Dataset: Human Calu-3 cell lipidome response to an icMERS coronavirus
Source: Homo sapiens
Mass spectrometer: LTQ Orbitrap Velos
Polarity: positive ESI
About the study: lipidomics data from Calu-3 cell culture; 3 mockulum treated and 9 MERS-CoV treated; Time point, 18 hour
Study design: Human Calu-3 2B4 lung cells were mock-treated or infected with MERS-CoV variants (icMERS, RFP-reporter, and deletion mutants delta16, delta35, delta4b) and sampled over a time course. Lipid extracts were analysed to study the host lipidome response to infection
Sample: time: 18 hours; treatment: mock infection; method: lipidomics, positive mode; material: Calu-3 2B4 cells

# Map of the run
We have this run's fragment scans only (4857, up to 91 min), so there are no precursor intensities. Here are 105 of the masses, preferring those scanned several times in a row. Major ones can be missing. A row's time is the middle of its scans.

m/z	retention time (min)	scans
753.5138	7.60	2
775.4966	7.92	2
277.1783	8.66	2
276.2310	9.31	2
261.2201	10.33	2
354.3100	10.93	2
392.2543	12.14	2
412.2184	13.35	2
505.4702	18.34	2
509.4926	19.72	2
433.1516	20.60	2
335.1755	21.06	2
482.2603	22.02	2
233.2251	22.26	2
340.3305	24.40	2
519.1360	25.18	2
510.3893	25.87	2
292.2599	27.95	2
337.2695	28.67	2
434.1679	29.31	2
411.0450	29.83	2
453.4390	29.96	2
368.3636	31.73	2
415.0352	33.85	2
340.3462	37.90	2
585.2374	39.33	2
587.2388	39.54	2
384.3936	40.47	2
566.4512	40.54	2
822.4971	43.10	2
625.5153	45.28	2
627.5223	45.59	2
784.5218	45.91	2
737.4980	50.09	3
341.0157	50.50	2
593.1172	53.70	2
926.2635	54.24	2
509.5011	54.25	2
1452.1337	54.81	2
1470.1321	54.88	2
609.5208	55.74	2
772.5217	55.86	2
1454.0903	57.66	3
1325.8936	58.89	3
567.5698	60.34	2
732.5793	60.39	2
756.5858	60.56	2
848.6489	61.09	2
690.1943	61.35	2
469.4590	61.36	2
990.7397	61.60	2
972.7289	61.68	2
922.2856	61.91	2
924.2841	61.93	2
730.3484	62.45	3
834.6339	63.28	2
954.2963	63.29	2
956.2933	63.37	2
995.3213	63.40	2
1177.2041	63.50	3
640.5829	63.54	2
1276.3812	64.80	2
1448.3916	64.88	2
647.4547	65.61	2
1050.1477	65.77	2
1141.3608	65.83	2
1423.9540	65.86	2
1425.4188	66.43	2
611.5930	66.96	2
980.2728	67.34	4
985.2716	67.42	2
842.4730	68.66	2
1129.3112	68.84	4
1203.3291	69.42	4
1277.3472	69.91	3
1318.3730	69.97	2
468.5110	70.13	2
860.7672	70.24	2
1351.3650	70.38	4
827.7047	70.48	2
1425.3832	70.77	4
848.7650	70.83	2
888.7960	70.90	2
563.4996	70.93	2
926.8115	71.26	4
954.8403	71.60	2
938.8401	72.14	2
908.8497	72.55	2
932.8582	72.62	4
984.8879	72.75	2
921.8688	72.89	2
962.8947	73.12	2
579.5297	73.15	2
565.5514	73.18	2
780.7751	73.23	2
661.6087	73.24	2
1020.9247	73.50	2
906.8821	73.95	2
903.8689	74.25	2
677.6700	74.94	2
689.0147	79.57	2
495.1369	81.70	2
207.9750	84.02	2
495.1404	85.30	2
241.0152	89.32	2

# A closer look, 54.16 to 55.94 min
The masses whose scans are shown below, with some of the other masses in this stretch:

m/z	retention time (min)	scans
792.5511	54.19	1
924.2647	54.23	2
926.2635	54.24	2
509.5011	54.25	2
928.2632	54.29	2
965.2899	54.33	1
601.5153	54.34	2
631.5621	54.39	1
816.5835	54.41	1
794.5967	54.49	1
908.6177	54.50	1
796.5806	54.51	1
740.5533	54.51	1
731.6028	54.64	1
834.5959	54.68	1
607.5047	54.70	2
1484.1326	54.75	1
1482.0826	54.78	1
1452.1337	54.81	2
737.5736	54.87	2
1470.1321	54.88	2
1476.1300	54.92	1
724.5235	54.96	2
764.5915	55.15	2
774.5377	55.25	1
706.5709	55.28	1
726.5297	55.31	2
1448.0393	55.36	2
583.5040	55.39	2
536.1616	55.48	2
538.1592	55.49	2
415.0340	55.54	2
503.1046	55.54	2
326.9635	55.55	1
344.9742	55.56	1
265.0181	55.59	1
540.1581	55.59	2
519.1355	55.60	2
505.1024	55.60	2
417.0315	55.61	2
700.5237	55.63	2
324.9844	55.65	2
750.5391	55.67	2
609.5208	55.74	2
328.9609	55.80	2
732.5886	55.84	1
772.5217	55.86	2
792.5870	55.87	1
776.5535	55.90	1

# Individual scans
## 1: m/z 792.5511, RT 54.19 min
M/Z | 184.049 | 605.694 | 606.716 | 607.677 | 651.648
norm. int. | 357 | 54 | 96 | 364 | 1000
Tentative composition C45H79NO8P+. This scan alone may not settle the call. Much of the strong signal is not assigned to this ion.

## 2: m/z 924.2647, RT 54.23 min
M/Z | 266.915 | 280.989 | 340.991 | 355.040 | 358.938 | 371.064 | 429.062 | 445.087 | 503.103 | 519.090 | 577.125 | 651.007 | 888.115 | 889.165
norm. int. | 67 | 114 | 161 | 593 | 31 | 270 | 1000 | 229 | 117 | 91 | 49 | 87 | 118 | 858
Reads as siloxane background ion. This scan alone may not settle the call. (p = 0.93)

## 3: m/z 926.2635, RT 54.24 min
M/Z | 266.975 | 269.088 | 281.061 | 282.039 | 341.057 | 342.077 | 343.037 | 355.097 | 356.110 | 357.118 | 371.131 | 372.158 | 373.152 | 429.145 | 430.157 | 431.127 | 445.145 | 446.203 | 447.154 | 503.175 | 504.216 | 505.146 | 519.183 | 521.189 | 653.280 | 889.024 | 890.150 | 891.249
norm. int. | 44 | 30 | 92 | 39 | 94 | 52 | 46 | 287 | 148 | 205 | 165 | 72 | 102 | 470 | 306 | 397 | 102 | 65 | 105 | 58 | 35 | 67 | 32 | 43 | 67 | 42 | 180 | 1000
Reads as siloxane background ion. This scan alone may not settle the call. (p = 0.93)

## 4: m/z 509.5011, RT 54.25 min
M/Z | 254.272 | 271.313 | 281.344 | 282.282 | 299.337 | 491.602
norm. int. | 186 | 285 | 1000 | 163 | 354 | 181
Composition C32H65N2O2+; not identified further. This scan alone may not settle the call.

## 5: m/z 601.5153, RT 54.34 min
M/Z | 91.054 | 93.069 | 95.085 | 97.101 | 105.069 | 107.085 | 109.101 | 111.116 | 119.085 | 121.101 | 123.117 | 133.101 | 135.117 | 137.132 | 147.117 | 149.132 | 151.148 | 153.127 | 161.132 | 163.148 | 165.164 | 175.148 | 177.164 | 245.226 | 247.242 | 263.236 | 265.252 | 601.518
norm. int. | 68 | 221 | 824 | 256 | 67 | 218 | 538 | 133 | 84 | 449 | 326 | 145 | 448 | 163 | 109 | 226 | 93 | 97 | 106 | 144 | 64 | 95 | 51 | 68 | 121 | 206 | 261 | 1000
Ion C39H69O4+, likely [M+H-H2O]+ of C39H70O5; structure open. (p = 0.84).
Peak assignments:
- 91.054 C7H7+
- 93.069 C7H9+
- 95.085 C7H11+
- 97.101 C7H13+
- 105.069 C8H9+
- 107.085 C8H11+
- 109.101 C8H13+
- 111.116 C8H15+
- 119.085 C9H11+
- 121.101 C9H13+
- 123.117 C9H15+
- 133.101 C10H13+
- 135.117 C10H15+
- 137.132 C10H17+
- 147.117 C11H15+
- 149.132 C11H17+
- 151.148 C11H19+
- 153.127 C10H17O+
- 161.132 C12H17+
- 163.148 C12H19+
- 165.164 C12H21+
- 175.148 C13H19+
- 177.164 C13H21+
- 245.226 C18H29+
- 247.242 C18H31+
- 263.236 C18H31O+
- 265.252 C18H33O+
- 601.518 precursor

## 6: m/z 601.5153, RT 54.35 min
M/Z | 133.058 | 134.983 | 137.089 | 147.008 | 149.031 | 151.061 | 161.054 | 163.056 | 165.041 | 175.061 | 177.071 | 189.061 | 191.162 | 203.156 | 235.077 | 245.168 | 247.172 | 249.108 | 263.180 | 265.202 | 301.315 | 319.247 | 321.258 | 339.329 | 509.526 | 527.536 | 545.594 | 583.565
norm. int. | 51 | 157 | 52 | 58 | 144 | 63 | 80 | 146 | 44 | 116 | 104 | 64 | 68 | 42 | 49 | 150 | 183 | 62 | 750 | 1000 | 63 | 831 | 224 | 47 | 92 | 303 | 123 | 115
Tentative composition C39H69O4+. This scan alone may not settle the call.

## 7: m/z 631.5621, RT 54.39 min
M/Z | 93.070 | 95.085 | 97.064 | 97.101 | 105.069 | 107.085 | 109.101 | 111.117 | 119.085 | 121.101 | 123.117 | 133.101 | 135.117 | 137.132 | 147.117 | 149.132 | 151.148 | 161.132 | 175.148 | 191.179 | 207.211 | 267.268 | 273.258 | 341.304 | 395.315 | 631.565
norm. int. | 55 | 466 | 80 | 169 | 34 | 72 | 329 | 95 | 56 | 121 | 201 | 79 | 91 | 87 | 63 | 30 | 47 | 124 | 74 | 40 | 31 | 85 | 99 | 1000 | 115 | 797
Ion C41H75O4+, likely [M+H-H2O]+ of C41H76O5; structure open. (p = 0.91). Class: Glycerolipids.
Peak assignments:
- 93.070 C7H9+
- 95.085 C7H11+
- 97.064 C6H9O+
- 97.101 C7H13+
- 107.085 C8H11+
- 109.101 C8H13+
- 111.117 C8H15+
- 119.085 C9H11+
- 121.101 C9H13+
- 123.117 C9H15+
- 133.101 C10H13+
- 135.117 C10H15+
- 137.132 C10H17+
- 147.117 C11H15+
- 151.148 C11H19+
- 161.132 C12H17+
- 175.148 C13H19+
- 267.268 C18H35O+
- 273.258 C20H33+
- 341.304 C21H41O3+
- 395.315 C24H43O4+
- 631.565 precursor

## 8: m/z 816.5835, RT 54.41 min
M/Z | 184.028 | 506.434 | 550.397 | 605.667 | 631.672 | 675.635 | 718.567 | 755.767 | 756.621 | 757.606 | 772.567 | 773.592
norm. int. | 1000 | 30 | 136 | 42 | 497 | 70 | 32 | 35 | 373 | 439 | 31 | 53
Tentative composition C46H84NNaO7P+. Another ion of the same compound would help confirm this. Much of the strong signal is not assigned to this ion.

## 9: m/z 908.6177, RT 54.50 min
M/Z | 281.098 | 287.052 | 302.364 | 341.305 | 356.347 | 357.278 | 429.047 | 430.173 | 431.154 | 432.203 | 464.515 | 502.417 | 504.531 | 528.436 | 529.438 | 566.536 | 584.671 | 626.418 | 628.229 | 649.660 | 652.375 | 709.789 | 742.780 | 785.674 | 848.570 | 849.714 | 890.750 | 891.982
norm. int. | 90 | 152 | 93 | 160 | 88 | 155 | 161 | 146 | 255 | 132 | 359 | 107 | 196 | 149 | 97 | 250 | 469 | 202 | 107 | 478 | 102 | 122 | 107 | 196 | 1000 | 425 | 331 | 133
Tentative composition C47H91NO13P+.

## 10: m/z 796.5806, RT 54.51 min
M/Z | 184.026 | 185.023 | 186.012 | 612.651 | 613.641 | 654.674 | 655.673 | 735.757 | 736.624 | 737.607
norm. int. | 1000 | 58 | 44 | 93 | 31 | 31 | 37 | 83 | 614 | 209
Tentative composition C45H83NO8P+. This scan alone may not settle the call.

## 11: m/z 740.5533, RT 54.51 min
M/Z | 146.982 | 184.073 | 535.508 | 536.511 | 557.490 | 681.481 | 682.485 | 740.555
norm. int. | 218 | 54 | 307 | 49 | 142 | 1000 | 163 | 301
A weak lead: PC O-32:1, C40H80NO7P, [M+Na]+. (p = 0.54).
Peak assignments:
- 146.982 C2H5NaO4P+
- 681.481 C37H71NaO7P+
- 740.555 precursor

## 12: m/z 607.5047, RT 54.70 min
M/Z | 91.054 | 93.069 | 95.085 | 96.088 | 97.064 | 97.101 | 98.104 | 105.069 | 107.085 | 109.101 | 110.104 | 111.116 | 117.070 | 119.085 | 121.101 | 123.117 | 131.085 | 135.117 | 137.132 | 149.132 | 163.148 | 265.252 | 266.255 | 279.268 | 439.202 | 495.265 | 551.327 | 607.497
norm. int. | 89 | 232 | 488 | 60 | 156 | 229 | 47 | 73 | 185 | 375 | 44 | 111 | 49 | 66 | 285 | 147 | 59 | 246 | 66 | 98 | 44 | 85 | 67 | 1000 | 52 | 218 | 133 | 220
Tentative composition C41H67O3+.
Peak assignments:
- 91.054 C7H7+
- 93.069 C7H9+
- 95.085 C7H11+
- 97.064 C6H9O+
- 97.101 C7H13+
- 105.069 C8H9+
- 107.085 C8H11+
- 109.101 C8H13+
- 111.116 C8H15+
- 117.070 C9H9+
- 119.085 C9H11+
- 121.101 C9H13+
- 123.117 C9H15+
- 131.085 C10H11+
- 135.117 C10H15+
- 137.132 C10H17+
- 149.132 C11H17+
- 163.148 C12H19+
- 265.252 C18H33O+
- 279.268 C19H35O+

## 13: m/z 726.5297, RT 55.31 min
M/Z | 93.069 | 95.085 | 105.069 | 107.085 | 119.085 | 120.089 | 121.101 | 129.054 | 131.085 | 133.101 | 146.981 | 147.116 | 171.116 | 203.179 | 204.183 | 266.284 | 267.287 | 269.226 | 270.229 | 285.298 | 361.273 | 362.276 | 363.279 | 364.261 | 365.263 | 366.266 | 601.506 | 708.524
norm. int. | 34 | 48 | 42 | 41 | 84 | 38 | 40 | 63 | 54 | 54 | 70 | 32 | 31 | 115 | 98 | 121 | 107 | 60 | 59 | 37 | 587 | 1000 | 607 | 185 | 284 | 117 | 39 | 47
Tentative composition C41H75NO7P+. (p = 0.85) Class: Glycerophospholipids. What was isolated is the M+2 isotope of that ion.

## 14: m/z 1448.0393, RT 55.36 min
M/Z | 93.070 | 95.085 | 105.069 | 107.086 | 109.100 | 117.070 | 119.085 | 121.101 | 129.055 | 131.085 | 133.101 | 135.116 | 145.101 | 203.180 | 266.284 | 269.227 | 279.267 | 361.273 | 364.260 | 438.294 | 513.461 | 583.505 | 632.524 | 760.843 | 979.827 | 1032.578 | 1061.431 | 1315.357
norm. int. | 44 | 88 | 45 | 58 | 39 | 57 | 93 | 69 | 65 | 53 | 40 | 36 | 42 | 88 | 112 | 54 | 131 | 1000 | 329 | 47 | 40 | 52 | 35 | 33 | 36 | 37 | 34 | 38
A weak lead: PE O-36:5, C41H74NO7P, [2M+H]+. Another ion of the same compound would help confirm this. (p = 0.52).
Peak assignments:
- 93.070 C7H9+
- 95.085 C7H11+
- 105.069 C8H9+
- 107.086 C8H11+
- 117.070 C9H9+
- 119.085 C9H11+
- 121.101 C9H13+
- 129.055 C6H9O3+
- 131.085 C10H11+
- 145.101 C11H13+
- 203.180 C15H23+
- 266.284 C18H36N+
- 279.267 C19H35O+
- 361.273 C23H37O3+
- 364.260 C18H39NO4P+

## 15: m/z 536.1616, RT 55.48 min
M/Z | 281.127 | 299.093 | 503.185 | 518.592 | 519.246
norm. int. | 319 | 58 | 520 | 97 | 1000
Reads as siloxane background ion. This scan alone may not settle the call. (p = 0.93)

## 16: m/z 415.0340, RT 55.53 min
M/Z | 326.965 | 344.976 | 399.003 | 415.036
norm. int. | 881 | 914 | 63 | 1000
Reads as inorganic or metal-containing ion. (p = 0.80)

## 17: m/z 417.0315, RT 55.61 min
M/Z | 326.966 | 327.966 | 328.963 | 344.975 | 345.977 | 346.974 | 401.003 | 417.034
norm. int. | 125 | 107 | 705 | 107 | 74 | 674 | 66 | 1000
Reads as inorganic or metal-containing ion. (p = 0.80)

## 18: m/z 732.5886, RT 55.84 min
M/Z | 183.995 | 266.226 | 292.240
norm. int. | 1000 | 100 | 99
Tentative composition C41H83NO7P+. This scan alone may not settle the call.

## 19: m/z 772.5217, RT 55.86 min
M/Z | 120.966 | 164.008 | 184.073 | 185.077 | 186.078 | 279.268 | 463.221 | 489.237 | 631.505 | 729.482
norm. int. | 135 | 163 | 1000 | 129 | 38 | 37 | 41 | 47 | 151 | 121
Tentative composition C43H76NNaO7P+. (p = 0.76). Class: Glycerophospholipids.
Peak assignments:
- 164.008 C2H8NNaO4P+
- 463.221 C23H37NaO6P+
- 489.237 C25H39NaO6P+
- 631.505 C41H68NaO3+
- 729.482 C41H71NaO7P+

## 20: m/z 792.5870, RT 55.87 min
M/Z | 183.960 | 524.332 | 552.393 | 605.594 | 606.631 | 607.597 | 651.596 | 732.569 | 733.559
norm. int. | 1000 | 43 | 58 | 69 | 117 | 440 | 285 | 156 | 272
Tentative composition C46H83NO7P+. This scan alone may not settle the call.

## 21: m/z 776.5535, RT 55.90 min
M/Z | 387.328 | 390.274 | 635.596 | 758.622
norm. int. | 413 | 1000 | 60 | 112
Tentative composition C45H79NO7P+.

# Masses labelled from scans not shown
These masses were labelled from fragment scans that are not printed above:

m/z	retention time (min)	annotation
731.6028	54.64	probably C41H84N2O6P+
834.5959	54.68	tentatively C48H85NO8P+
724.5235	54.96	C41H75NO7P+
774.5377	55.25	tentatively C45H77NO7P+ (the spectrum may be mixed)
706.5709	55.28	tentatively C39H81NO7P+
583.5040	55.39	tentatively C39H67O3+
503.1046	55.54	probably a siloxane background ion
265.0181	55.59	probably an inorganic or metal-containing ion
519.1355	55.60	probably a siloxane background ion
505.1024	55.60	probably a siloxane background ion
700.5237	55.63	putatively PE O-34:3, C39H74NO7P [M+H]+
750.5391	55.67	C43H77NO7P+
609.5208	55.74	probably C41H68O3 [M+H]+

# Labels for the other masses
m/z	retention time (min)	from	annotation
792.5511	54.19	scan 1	tentatively C45H79NO8P+ (the spectrum may be mixed)
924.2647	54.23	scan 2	probably a siloxane background ion
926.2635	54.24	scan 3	probably a siloxane background ion
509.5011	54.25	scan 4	probably C32H65N2O2+
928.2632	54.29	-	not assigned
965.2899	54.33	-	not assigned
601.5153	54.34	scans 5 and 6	probably C39H70O5 [M+H-H2O]+
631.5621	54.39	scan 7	probably C41H76O5 [M+H-H2O]+
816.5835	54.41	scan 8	tentatively C46H84NNaO7P+ (the spectrum may be mixed)
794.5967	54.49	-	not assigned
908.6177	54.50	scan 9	tentatively C47H91NO13P+
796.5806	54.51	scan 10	tentatively C45H83NO8P+
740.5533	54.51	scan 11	tentatively PC O-32:1, C40H80NO7P [M+Na]+
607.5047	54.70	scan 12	tentatively C41H67O3+
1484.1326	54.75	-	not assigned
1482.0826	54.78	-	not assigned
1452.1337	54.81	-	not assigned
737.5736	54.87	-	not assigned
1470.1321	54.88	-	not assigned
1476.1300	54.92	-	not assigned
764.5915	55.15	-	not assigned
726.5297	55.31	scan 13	perhaps an isotope peak of C41H75NO7P+
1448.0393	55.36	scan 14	tentatively PE O-36:5, C41H74NO7P [2M+H]+
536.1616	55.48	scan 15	probably a siloxane background ion
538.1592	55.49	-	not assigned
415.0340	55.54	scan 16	probably an inorganic or metal-containing ion
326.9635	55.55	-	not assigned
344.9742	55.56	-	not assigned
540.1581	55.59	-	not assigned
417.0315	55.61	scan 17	probably an inorganic or metal-containing ion
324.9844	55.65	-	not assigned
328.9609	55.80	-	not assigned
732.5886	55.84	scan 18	tentatively C41H83NO7P+
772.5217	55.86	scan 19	tentatively C43H76NNaO7P+
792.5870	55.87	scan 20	tentatively C46H83NO7P+
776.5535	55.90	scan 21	tentatively C45H79NO7P+